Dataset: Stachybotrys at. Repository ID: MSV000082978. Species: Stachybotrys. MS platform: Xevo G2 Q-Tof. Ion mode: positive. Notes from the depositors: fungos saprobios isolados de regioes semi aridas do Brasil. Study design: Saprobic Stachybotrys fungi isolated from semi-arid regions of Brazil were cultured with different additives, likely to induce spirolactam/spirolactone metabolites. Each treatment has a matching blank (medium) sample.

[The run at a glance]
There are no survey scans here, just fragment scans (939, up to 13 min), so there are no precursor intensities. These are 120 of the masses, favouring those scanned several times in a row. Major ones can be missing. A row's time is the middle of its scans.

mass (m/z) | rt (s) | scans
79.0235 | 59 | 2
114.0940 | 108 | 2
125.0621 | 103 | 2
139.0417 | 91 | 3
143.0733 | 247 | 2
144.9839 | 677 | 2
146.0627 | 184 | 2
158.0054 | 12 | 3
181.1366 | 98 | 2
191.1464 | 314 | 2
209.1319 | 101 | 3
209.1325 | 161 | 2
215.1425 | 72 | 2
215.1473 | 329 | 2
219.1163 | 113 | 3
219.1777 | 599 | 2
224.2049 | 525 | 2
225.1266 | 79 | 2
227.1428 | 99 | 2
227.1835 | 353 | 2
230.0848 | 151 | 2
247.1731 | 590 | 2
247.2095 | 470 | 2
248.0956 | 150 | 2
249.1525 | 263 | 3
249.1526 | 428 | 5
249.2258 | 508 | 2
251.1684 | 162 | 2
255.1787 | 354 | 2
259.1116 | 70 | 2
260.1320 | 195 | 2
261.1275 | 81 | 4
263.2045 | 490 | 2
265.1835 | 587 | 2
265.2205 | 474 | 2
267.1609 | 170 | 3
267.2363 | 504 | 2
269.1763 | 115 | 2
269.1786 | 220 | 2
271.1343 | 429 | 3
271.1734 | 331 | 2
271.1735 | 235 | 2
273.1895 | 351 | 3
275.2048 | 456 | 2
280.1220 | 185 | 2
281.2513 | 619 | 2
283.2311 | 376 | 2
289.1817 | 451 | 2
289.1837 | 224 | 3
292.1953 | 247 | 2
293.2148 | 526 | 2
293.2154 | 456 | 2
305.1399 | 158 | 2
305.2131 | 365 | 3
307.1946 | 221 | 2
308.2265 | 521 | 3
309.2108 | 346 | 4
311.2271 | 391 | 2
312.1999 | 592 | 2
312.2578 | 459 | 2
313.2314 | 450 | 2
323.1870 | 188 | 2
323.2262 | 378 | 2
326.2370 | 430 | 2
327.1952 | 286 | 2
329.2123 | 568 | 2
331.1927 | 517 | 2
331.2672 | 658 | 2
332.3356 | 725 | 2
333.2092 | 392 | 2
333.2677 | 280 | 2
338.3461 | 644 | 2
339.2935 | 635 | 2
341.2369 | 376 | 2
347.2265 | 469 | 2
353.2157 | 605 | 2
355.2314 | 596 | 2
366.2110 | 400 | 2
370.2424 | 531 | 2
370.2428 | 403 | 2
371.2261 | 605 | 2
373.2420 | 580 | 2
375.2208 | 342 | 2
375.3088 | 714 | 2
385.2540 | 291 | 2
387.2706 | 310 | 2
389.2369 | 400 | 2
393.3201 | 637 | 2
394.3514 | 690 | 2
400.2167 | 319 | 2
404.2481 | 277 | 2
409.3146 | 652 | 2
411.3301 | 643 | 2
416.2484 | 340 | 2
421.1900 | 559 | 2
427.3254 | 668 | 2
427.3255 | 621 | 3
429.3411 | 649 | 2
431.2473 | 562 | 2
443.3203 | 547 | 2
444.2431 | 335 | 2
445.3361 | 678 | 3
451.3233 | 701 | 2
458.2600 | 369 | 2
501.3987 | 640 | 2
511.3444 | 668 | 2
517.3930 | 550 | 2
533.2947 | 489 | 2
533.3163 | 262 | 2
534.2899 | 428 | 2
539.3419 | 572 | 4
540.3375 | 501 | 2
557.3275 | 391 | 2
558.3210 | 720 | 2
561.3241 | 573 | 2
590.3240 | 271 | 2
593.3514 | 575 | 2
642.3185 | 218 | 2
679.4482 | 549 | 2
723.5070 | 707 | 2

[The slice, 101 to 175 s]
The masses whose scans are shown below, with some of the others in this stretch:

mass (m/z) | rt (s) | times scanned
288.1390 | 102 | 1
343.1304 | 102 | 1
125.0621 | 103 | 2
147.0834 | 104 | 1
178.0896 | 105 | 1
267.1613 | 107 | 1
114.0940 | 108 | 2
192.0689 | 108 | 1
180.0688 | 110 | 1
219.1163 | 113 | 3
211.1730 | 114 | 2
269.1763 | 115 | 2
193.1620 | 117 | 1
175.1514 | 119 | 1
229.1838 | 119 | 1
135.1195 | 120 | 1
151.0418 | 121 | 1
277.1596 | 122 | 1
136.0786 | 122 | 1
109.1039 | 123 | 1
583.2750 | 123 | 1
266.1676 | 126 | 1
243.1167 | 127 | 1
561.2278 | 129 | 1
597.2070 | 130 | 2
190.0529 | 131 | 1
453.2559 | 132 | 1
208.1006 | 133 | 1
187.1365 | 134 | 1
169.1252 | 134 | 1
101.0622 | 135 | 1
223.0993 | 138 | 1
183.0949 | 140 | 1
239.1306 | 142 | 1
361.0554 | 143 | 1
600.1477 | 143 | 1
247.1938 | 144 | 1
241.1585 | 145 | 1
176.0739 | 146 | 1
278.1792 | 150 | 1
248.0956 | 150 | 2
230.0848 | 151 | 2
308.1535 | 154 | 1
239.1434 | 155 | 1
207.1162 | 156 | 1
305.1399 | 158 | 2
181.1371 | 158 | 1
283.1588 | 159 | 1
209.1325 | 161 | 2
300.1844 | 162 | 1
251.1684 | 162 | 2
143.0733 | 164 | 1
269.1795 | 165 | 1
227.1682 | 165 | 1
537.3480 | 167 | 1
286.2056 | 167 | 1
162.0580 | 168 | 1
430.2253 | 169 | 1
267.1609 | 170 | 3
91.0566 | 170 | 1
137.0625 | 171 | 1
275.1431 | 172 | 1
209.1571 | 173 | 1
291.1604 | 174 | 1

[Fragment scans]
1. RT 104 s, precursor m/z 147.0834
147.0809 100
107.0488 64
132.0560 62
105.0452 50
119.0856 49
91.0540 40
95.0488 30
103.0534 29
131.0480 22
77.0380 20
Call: No confident match or formula.

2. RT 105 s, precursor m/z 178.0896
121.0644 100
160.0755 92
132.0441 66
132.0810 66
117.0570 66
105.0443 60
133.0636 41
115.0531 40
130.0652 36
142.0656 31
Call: Neutral losses: 2 H2O to 142.0656, CH2O2 to 132.0810.

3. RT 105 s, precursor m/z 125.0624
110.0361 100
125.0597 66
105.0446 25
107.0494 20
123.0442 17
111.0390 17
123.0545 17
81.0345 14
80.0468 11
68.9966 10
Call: Neutral losses: H2O to 107.0494.

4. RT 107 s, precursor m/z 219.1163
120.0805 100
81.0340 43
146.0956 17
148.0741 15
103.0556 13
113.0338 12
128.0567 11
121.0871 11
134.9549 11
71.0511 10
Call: Ion C12H15N2O2+, likely [M+H]+ of C12H14N2O2; structure open. A better scan would help confirm this.
Peak formulas, by exact mass:
  81.0340 C5H5O+ loss of C7H10N2O
  113.0338 C4H5N2O2+ loss of C8H10
  120.0805 C8H10N+ loss of C4H5NO2
  146.0956 C10H12N+ loss of C2H3NO2

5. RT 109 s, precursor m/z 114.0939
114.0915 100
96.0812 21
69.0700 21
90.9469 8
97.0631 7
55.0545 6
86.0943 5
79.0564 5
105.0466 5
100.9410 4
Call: Neutral losses: H2O to 96.0812, H2O + NH3 to 79.0564.

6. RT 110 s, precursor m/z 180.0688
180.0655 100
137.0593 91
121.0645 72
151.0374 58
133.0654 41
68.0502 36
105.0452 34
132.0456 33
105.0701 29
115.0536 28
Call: Fragments with one fitting formula: 105.0701 C8H9+.

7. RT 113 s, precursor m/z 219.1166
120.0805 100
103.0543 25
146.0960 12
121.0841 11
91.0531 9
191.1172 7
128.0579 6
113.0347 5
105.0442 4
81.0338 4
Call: Ion C12H15N2O2+, likely [M+H]+ of C12H14N2O2; structure open.
Peak formulas, by exact mass:
  91.0531 C7H7+ loss of C5H8N2O2
  103.0543 C8H7+ loss of C4H8N2O2
  113.0347 C4H5N2O2+ loss of C8H10
  120.0805 C8H10N+ loss of C4H5NO2
  146.0960 C10H12N+ loss of C2H3NO2
  191.1172 C11H15N2O+ loss of CO
Ranked candidates for C12H14N2O2 [M+H]+:
  0.45 Cyclo(L-Phe-Ala), CC1NC(=O)C(Cc2ccccc2)NC1=O
  0.55 other

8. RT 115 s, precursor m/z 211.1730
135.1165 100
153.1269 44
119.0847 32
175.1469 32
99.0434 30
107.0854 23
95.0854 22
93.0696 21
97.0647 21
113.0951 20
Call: Not annotated.

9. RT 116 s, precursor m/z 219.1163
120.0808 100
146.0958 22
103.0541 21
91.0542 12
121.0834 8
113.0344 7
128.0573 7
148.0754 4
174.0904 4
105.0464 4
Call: Ion C12H15N2O2+, likely [M+H]+ of C12H14N2O2; structure open.
Peak formulas, by exact mass:
  91.0542 C7H7+ loss of C5H8N2O2
  103.0541 C8H7+ loss of C4H8N2O2
  113.0344 C4H5N2O2+ loss of C8H10
  120.0808 C8H10N+ loss of C4H5NO2
  146.0958 C10H12N+ loss of C2H3NO2
  148.0754 C9H10NO+ loss of C3H5NO
  174.0904 C11H12NO+ loss of CH3NO
Ranked candidates for C12H14N2O2 [M+H]+:
  0.45 Cyclo(L-Phe-Ala), CC1NC(=O)C(Cc2ccccc2)NC1=O
  0.55 other

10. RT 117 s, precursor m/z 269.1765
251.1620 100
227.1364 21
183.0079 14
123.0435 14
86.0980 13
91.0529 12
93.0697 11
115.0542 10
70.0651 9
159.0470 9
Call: Neutral losses: H2O to 251.1620. Fragments with one fitting formula: 93.0697 C7H9+, 70.0651 C4H8N+.

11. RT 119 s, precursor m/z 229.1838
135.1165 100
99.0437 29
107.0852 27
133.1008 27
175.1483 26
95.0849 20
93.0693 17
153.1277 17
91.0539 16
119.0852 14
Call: Ion C13H25O3+, likely [M+H]+ of C13H24O3; structure open.
Peak formulas, by exact mass:
  91.0539 C7H7+
  93.0693 C7H9+
  95.0849 C7H11+ loss of C6H14O3
  99.0437 C5H7O2+ loss of C8H18O
  107.0852 C8H11+
  119.0852 C9H11+
  133.1008 C10H13+
  135.1165 C10H15+
  153.1277 C10H17O+ loss of C3H8O2
  175.1483 C13H19+ loss of 3 H2O

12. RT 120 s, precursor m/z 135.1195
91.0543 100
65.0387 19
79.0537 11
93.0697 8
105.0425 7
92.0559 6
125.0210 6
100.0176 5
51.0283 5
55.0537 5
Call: No annotation.

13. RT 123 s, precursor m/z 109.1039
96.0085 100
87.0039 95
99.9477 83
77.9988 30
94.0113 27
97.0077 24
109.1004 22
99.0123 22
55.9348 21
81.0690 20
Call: Not annotated.

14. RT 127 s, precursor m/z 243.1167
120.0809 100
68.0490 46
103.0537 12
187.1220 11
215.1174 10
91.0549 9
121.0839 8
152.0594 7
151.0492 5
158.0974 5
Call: Ion C14H15N2O2+, likely [M+H]+ of C14H14N2O2; structure open.
Peak formulas, by exact mass:
  68.0490 C4H6N+ loss of C10H9NO2
  91.0549 C7H7+ loss of C7H8N2O2
  103.0537 C8H7+ loss of C6H8N2O2
  120.0809 C8H10N+ loss of C6H5NO2
  151.0492 C7H7N2O2+ loss of C7H8
  187.1220 C12H15N2+ loss of C2O2
  215.1174 C13H15N2O+ loss of CO

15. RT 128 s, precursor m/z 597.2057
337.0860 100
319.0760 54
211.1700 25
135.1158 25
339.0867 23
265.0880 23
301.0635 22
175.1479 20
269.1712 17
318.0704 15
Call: Not annotated.

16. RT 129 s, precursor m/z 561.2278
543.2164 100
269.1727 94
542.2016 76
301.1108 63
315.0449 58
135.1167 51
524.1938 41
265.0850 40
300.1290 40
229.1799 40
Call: Fragments with one fitting formula: 135.1167 C10H15+.

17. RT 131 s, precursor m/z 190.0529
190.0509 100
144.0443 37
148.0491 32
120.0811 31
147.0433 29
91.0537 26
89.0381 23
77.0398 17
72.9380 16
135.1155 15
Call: Neutral losses: CH2O2 to 144.0443.

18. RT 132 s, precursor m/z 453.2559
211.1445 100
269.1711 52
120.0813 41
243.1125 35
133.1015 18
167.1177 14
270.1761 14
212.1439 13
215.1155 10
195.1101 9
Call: Fragments with one fitting formula: 133.1015 C10H13+, 120.0813 C8H10N+.

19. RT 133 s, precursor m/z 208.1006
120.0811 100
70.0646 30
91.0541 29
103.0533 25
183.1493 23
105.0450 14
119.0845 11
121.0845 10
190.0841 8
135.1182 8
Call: Fragments with one fitting formula: 70.0646 C4H8N+.

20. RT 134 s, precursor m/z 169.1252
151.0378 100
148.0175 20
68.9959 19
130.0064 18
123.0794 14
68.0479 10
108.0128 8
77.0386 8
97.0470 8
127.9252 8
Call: Ion formula probably C10H17O2+. The call may need more than this one scan. Some main peaks are unassigned, so the spectrum may be mixed.

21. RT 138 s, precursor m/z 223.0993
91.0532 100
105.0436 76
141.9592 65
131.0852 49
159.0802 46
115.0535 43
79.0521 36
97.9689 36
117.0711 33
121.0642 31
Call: Neutral losses: CH2O2 + H2O to 159.0802. Fragments with one fitting formula: 131.0852 C10H11+, 115.0535 C9H7+.

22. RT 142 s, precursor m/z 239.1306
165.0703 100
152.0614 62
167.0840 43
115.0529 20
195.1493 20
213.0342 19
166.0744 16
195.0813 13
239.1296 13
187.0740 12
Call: Unknown.

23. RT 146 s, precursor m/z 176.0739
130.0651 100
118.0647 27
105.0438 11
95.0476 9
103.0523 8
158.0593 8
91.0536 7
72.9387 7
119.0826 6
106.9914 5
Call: Not annotated.

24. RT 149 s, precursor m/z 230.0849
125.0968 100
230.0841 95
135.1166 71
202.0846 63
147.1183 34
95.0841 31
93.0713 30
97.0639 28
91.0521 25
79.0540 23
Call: Fragments with one fitting formula: 135.1166 C10H15+, 125.0968 C8H13O+, 79.0540 C6H7+.

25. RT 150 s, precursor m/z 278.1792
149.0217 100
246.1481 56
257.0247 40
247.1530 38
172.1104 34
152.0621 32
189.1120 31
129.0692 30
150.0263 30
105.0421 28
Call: Not annotated.

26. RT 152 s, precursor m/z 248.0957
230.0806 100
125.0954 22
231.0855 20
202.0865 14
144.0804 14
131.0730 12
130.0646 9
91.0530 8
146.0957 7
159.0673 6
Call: Ion C13H14NO4+, likely [M+H]+ of C13H13NO4; structure open.
Peak formulas, by exact mass:
  91.0530 C7H7+ loss of C6H7NO4
  130.0646 C9H8N+ loss of C4H6O4
  131.0730 C9H9N+•
  144.0804 C10H10N+ loss of C3H4O4
  146.0957 C10H12N+ loss of C3H2O4
  202.0865 C12H12NO2+ loss of CH2O2
  230.0806 C13H12NO3+ loss of H2O

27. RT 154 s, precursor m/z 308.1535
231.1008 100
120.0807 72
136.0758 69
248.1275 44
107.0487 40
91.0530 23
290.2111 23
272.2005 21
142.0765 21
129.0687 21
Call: Fragments with one fitting formula: 136.0758 C8H10NO+, 120.0807 C8H10N+. Tentative formulas, best first: C16H22NO5+, score 0.21.

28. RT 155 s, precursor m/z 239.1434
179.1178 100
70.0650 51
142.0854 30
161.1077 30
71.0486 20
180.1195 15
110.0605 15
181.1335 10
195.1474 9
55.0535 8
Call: Fragments with one fitting formula: 55.0535 C4H7+.

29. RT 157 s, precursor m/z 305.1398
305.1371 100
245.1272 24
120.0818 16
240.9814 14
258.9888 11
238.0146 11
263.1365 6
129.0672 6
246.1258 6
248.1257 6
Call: Unknown.

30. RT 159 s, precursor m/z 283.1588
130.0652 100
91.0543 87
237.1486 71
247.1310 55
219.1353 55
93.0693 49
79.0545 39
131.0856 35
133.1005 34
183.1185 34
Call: Composition C15H23O5+; not identified further.
Peak formulas, by exact mass:
  79.0545 C6H7+
  91.0543 C7H7+ loss of C8H16O5
  93.0693 C7H9+ loss of C8H14O5
  131.0856 C10H11+ loss of C5H12O5
  133.1005 C10H13+ loss of C5H10O5
  237.1486 C14H21O3+ loss of CH2O2
  247.1310 C15H19O3+ loss of 2 H2O
Ranked candidates for C15H22O5 [M+H]+:
  0.14 artemisinin, CC1CCC2C(C)C(=O)OC3OC4(C)CCC1C32OO4
  0.08 CCC1C(=O)OC2OC3(C)CCC4CCCC1C42OO3
  0.78 other

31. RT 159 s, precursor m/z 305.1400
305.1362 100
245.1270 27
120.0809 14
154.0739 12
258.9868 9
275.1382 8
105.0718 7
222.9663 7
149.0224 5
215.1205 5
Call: Fragments with one fitting formula: 120.0809 C8H10N+.

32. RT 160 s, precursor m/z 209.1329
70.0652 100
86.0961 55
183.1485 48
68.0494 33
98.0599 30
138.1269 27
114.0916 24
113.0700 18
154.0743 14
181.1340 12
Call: Composition C11H17N2O2+; not identified further.
Peak formulas, by exact mass:
  68.0494 C4H6N+ loss of C7H11NO2
  70.0652 C4H8N+ loss of C7H9NO2
  86.0961 C5H12N+ loss of C6H5NO2
  98.0599 C5H8NO+ loss of C6H9NO
  113.0700 C5H9N2O+ loss of C6H8O
  114.0916 C6H12NO+ loss of C5H5NO
  138.1269 C9H16N+ loss of C2HNO2
  154.0743 C7H10N2O2+•
  181.1340 C10H17N2O+ loss of CO

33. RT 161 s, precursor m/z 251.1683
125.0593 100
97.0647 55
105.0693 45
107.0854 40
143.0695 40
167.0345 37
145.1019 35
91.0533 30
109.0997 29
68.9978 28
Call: Composition C15H23O3+; not identified further.
Peak formulas, by exact mass:
  68.9978 C3HO2+ loss of C12H22O
  91.0533 C7H7+ loss of C8H16O3
  97.0647 C6H9O+ loss of C9H14O2
  105.0693 C8H9+ loss of C7H14O3
  107.0854 C8H11+ loss of C7H12O3
  125.0593 C7H9O2+ loss of C8H14O
  143.0695 C7H11O3+ loss of C8H12
  145.1019 C11H13+ loss of C4H10O3

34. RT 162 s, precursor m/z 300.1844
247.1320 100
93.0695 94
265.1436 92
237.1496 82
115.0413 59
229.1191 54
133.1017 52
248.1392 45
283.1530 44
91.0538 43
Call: Ion formula probably C15H26NO5+.
Peak formulas, by exact mass:
  91.0538 C7H7+
  93.0695 C7H9+
  115.0413 C8H5N+•
  133.1017 C10H13+ loss of C5H13NO5
  237.1496 C14H21O3+ loss of CH5NO2
  247.1320 C15H19O3+ loss of 2 H2O + NH3
  248.1392 C15H20O3+•
  265.1436 C15H21O4+ loss of H2O + NH3
  283.1530 C15H23O5+ loss of NH3

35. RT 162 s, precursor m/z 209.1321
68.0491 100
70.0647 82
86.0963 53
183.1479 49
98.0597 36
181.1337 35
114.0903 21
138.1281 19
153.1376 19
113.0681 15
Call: Composition C11H17N2O2+; not identified further.
Peak formulas, by exact mass:
  68.0491 C4H6N+ loss of C7H11NO2
  70.0647 C4H8N+ loss of C7H9NO2
  86.0963 C5H12N+ loss of C6H5NO2
  98.0597 C5H8NO+ loss of C6H9NO
  114.0903 C6H12NO+ loss of C5H5NO
  138.1281 C9H16N+ loss of C2HNO2
  153.1376 C9H17N2+ loss of C2O2
  181.1337 C10H17N2O+ loss of CO

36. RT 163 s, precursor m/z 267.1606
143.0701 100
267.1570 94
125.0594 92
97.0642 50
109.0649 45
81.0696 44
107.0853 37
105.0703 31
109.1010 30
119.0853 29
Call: Composition C15H23O4+; not identified further.
Peak formulas, by exact mass:
  81.0696 C6H9+ loss of C9H14O4
  97.0642 C6H9O+ loss of C9H14O3
  105.0703 C8H9+ loss of C7H14O4
  107.0853 C8H11+ loss of C7H12O4
  109.0649 C7H9O+ loss of C8H14O3
  109.1010 C8H13+ loss of C7H10O4
  119.0853 C9H11+ loss of C6H12O4
  125.0594 C7H9O2+ loss of C8H14O2
  143.0701 C7H11O3+ loss of C8H12O
  267.1570 C15H23O4+ precursor

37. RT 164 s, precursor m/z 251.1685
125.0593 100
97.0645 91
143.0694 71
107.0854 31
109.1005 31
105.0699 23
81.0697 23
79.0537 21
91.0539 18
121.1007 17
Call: Composition C15H23O3+; not identified further.
Peak formulas, by exact mass:
  79.0537 C6H7+ loss of C9H16O3
  81.0697 C6H9+ loss of C9H14O3
  91.0539 C7H7+ loss of C8H16O3
  97.0645 C6H9O+ loss of C9H14O2
  105.0699 C8H9+ loss of C7H14O3
  107.0854 C8H11+ loss of C7H12O3
  109.1005 C8H13+ loss of C7H10O3
  121.1007 C9H13+ loss of C6H10O3
  125.0593 C7H9O2+ loss of C8H14O
  143.0694 C7H11O3+ loss of C8H12

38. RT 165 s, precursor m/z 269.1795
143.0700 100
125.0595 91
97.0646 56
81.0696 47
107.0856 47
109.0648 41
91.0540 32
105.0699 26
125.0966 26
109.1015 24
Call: Composition C15H25O4+; not identified further.
Peak formulas, by exact mass:
  81.0696 C6H9+ loss of C9H16O4
  91.0540 C7H7+ loss of C8H18O4
  97.0646 C6H9O+ loss of C9H16O3
  105.0699 C8H9+ loss of C7H16O4
  107.0856 C8H11+ loss of C7H14O4
  109.0648 C7H9O+ loss of C8H16O3
  109.1015 C8H13+ loss of C7H12O4
  125.0595 C7H9O2+ loss of C8H16O2
  125.0966 C8H13O+ loss of C7H12O3
  143.0700 C7H11O3+ loss of C8H14O

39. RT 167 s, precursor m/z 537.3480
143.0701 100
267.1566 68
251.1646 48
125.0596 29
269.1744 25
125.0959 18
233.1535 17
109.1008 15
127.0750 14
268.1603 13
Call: Composition C30H49O8+; not identified further.
Peak formulas, by exact mass:
  109.1008 C8H13+
  125.0596 C7H9O2+
  125.0959 C8H13O+
  127.0750 C7H11O2+
  143.0701 C7H11O3+
  233.1535 C15H21O2+
  251.1646 C15H23O3+
  269.1744 C15H25O4+

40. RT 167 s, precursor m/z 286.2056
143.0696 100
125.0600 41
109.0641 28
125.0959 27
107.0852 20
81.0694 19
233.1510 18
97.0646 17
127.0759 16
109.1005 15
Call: Ion C15H28NO4+, likely [M+NH4]+ of C15H24O4; structure open.
Peak formulas, by exact mass:
  81.0694 C6H9+
  97.0646 C6H9O+ loss of C9H19NO3
  107.0852 C8H11+ loss of C7H17NO4
  109.0641 C7H9O+ loss of C8H19NO3
  109.1005 C8H13+ loss of C7H15NO4
  125.0600 C7H9O2+ loss of C8H19NO2
  125.0959 C8H13O+ loss of C7H15NO3
  127.0759 C7H11O2+ loss of C8H17NO2
  143.0696 C7H11O3+ loss of C8H17NO

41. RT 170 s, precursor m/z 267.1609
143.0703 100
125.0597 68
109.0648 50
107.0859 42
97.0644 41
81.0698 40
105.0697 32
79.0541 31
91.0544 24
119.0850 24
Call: Composition C15H23O4+; not identified further.
Peak formulas, by exact mass:
  79.0541 C6H7+ loss of C9H16O4
  81.0698 C6H9+ loss of C9H14O4
  91.0544 C7H7+ loss of C8H16O4
  97.0644 C6H9O+ loss of C9H14O3
  105.0697 C8H9+ loss of C7H14O4
  107.0859 C8H11+ loss of C7H12O4
  109.0648 C7H9O+ loss of C8H14O3
  119.0850 C9H11+ loss of C6H12O4
  125.0597 C7H9O2+ loss of C8H14O2
  143.0703 C7H11O3+ loss of C8H12O

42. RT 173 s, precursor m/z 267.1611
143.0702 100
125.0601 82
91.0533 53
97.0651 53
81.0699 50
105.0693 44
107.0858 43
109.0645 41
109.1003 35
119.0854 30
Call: Composition C15H23O4+; not identified further.
Peak formulas, by exact mass:
  81.0699 C6H9+ loss of C9H14O4
  91.0533 C7H7+ loss of C8H16O4
  97.0651 C6H9O+ loss of C9H14O3
  105.0693 C8H9+ loss of C7H14O4
  107.0858 C8H11+ loss of C7H12O4
  109.0645 C7H9O+ loss of C8H14O3
  109.1003 C8H13+ loss of C7H10O4
  119.0854 C9H11+ loss of C6H12O4
  125.0601 C7H9O2+ loss of C8H14O2
  143.0702 C7H11O3+ loss of C8H12O

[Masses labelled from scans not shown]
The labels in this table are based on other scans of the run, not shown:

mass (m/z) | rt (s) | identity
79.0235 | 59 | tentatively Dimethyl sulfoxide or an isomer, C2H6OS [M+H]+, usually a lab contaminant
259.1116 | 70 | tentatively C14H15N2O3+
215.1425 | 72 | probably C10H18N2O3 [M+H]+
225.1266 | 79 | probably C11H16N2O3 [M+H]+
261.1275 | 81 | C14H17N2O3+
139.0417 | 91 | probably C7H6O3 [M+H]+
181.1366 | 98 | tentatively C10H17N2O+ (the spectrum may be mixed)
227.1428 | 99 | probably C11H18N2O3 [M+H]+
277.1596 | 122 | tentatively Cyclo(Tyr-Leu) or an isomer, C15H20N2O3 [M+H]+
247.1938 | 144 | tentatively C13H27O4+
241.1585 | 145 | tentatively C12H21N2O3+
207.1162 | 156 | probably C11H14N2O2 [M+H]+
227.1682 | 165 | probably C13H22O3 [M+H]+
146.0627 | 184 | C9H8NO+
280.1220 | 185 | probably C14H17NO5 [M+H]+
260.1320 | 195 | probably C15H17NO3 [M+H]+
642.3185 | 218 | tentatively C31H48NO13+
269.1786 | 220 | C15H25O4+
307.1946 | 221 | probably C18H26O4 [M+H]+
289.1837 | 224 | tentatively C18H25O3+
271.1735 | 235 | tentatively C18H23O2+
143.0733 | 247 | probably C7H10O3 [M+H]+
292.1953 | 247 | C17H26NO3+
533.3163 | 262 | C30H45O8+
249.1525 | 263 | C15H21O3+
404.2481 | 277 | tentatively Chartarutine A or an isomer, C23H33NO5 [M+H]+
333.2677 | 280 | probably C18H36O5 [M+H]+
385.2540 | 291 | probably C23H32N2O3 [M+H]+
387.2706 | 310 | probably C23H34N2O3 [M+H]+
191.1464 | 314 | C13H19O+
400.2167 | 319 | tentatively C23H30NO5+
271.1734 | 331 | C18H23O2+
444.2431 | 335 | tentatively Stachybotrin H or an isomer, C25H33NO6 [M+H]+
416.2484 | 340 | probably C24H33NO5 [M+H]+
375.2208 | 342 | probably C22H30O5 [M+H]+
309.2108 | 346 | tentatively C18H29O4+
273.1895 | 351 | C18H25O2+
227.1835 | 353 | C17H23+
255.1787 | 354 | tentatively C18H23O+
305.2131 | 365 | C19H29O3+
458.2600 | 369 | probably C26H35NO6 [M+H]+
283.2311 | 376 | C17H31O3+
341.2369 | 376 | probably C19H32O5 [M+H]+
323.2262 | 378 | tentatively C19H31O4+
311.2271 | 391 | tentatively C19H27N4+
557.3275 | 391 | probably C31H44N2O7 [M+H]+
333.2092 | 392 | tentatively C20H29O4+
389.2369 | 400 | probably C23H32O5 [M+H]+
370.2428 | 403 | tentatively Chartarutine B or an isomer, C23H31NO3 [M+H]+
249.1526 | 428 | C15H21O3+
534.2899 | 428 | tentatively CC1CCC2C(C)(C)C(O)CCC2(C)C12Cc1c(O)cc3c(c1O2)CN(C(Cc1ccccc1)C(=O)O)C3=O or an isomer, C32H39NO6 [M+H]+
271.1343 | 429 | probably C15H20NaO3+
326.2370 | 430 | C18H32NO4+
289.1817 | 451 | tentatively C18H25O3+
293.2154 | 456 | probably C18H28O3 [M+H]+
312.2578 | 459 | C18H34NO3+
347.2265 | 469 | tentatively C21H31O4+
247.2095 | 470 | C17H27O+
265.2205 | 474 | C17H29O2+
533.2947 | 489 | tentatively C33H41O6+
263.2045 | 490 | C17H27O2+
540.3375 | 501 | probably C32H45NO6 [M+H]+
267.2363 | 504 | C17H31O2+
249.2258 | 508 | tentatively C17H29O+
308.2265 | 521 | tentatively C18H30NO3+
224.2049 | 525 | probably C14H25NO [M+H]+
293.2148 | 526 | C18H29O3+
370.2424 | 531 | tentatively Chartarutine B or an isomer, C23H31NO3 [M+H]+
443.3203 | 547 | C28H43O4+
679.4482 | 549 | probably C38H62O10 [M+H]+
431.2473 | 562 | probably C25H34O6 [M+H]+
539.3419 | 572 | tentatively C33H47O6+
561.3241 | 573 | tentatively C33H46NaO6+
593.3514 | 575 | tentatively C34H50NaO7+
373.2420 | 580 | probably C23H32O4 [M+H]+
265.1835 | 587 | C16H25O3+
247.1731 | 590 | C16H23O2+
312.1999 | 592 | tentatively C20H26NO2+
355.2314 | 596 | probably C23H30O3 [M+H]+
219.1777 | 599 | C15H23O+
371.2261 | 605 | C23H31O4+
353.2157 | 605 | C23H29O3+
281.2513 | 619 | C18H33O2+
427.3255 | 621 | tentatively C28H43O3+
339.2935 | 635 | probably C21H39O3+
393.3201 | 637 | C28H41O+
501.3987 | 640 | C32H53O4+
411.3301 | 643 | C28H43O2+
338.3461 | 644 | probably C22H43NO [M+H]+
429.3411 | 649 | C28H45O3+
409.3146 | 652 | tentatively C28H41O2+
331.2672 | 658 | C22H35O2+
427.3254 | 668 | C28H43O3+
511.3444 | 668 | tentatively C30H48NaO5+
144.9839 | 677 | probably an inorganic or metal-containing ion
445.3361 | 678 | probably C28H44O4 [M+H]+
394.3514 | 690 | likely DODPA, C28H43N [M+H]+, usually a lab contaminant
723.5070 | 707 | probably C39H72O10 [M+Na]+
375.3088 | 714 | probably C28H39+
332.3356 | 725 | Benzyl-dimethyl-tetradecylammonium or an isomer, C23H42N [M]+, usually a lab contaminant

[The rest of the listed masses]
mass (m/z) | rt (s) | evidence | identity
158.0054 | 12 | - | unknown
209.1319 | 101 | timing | probably [M+H-H2O]+ of the molecule that gives 227.1428 (C11H18N2O3)
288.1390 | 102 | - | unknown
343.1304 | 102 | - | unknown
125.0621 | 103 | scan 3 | unknown
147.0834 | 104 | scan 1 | unknown
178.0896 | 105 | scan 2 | unknown
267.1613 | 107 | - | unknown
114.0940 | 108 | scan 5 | unknown
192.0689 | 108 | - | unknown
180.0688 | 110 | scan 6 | unknown
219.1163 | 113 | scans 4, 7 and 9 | probably C12H14N2O2 [M+H]+
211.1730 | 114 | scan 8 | unknown
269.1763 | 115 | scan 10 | unknown
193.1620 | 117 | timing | probably [M+H-2H2O]+ of the molecule that gives 229.1838 (C13H24O3)
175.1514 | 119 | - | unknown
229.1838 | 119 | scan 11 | probably C13H24O3 [M+H]+
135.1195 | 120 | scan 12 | unknown
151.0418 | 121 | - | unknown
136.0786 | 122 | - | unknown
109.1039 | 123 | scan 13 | unknown
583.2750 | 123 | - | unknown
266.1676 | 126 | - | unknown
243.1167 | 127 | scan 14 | probably C14H14N2O2 [M+H]+
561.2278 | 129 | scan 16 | unknown
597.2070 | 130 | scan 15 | unknown
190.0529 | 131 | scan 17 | unknown
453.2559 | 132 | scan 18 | unknown
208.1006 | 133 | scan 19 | unknown
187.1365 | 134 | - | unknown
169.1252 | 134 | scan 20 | tentatively C10H17O2+ (the spectrum may be mixed)
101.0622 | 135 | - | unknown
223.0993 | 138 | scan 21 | unknown
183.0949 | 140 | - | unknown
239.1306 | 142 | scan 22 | unknown
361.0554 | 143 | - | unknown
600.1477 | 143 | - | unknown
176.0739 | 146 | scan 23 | unknown
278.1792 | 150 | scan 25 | unknown
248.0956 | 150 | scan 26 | probably C13H13NO4 [M+H]+
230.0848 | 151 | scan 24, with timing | probably [M+H-H2O]+ of the molecule that gives 248.0956 (C13H13NO4)
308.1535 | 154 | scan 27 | unknown
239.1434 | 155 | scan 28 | unknown
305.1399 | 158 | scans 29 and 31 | unknown
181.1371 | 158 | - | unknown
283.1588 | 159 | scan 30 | C15H23O5+
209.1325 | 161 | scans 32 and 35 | C11H17N2O2+
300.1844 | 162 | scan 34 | tentatively C15H26NO5+
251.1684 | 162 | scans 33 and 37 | C15H23O3+
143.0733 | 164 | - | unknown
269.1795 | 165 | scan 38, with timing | probably [M+H]+ of the molecule that gives 286.2056 (C15H24O4)
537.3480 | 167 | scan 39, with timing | probably [2M+H]+ of the molecule that gives 286.2056 (C15H24O4)
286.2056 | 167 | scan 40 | probably C15H24O4 [M+NH4]+
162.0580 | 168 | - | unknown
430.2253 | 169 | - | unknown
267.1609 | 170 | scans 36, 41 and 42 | C15H23O4+
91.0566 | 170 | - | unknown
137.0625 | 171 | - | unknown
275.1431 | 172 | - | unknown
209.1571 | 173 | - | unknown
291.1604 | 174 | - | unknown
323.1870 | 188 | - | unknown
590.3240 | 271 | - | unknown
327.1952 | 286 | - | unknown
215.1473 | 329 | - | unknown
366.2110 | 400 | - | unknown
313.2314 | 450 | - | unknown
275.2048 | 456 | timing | probably [M+H-H2O]+ of the molecule that gives 293.2154 (C18H28O3)
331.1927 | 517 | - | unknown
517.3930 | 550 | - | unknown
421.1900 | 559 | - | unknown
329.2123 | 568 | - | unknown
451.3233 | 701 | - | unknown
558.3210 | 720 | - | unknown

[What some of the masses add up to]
- At 99 s, 2 masses probably come from one molecule, C11H18N2O3: 227.1428 [M+H]+ and 209.1319 [M+H-H2O]+.
- At 119 s, 2 masses probably come from one molecule, C13H24O3: 229.1838 [M+H]+ and 193.1620 [M+H-2H2O]+.
- At 150 s, 2 masses probably come from one molecule, C13H13NO4: 248.0956 [M+H]+ and 230.0848 [M+H-H2O]+.
- At 167 s, 3 masses probably come from one molecule, C15H24O4: 286.2056 [M+NH4]+, 269.1795 [M+H]+ and 537.3480 [2M+H]+.
- At 456 s, 2 masses probably come from one molecule, C18H28O3: 293.2154 [M+H]+ and 275.2048 [M+H-H2O]+.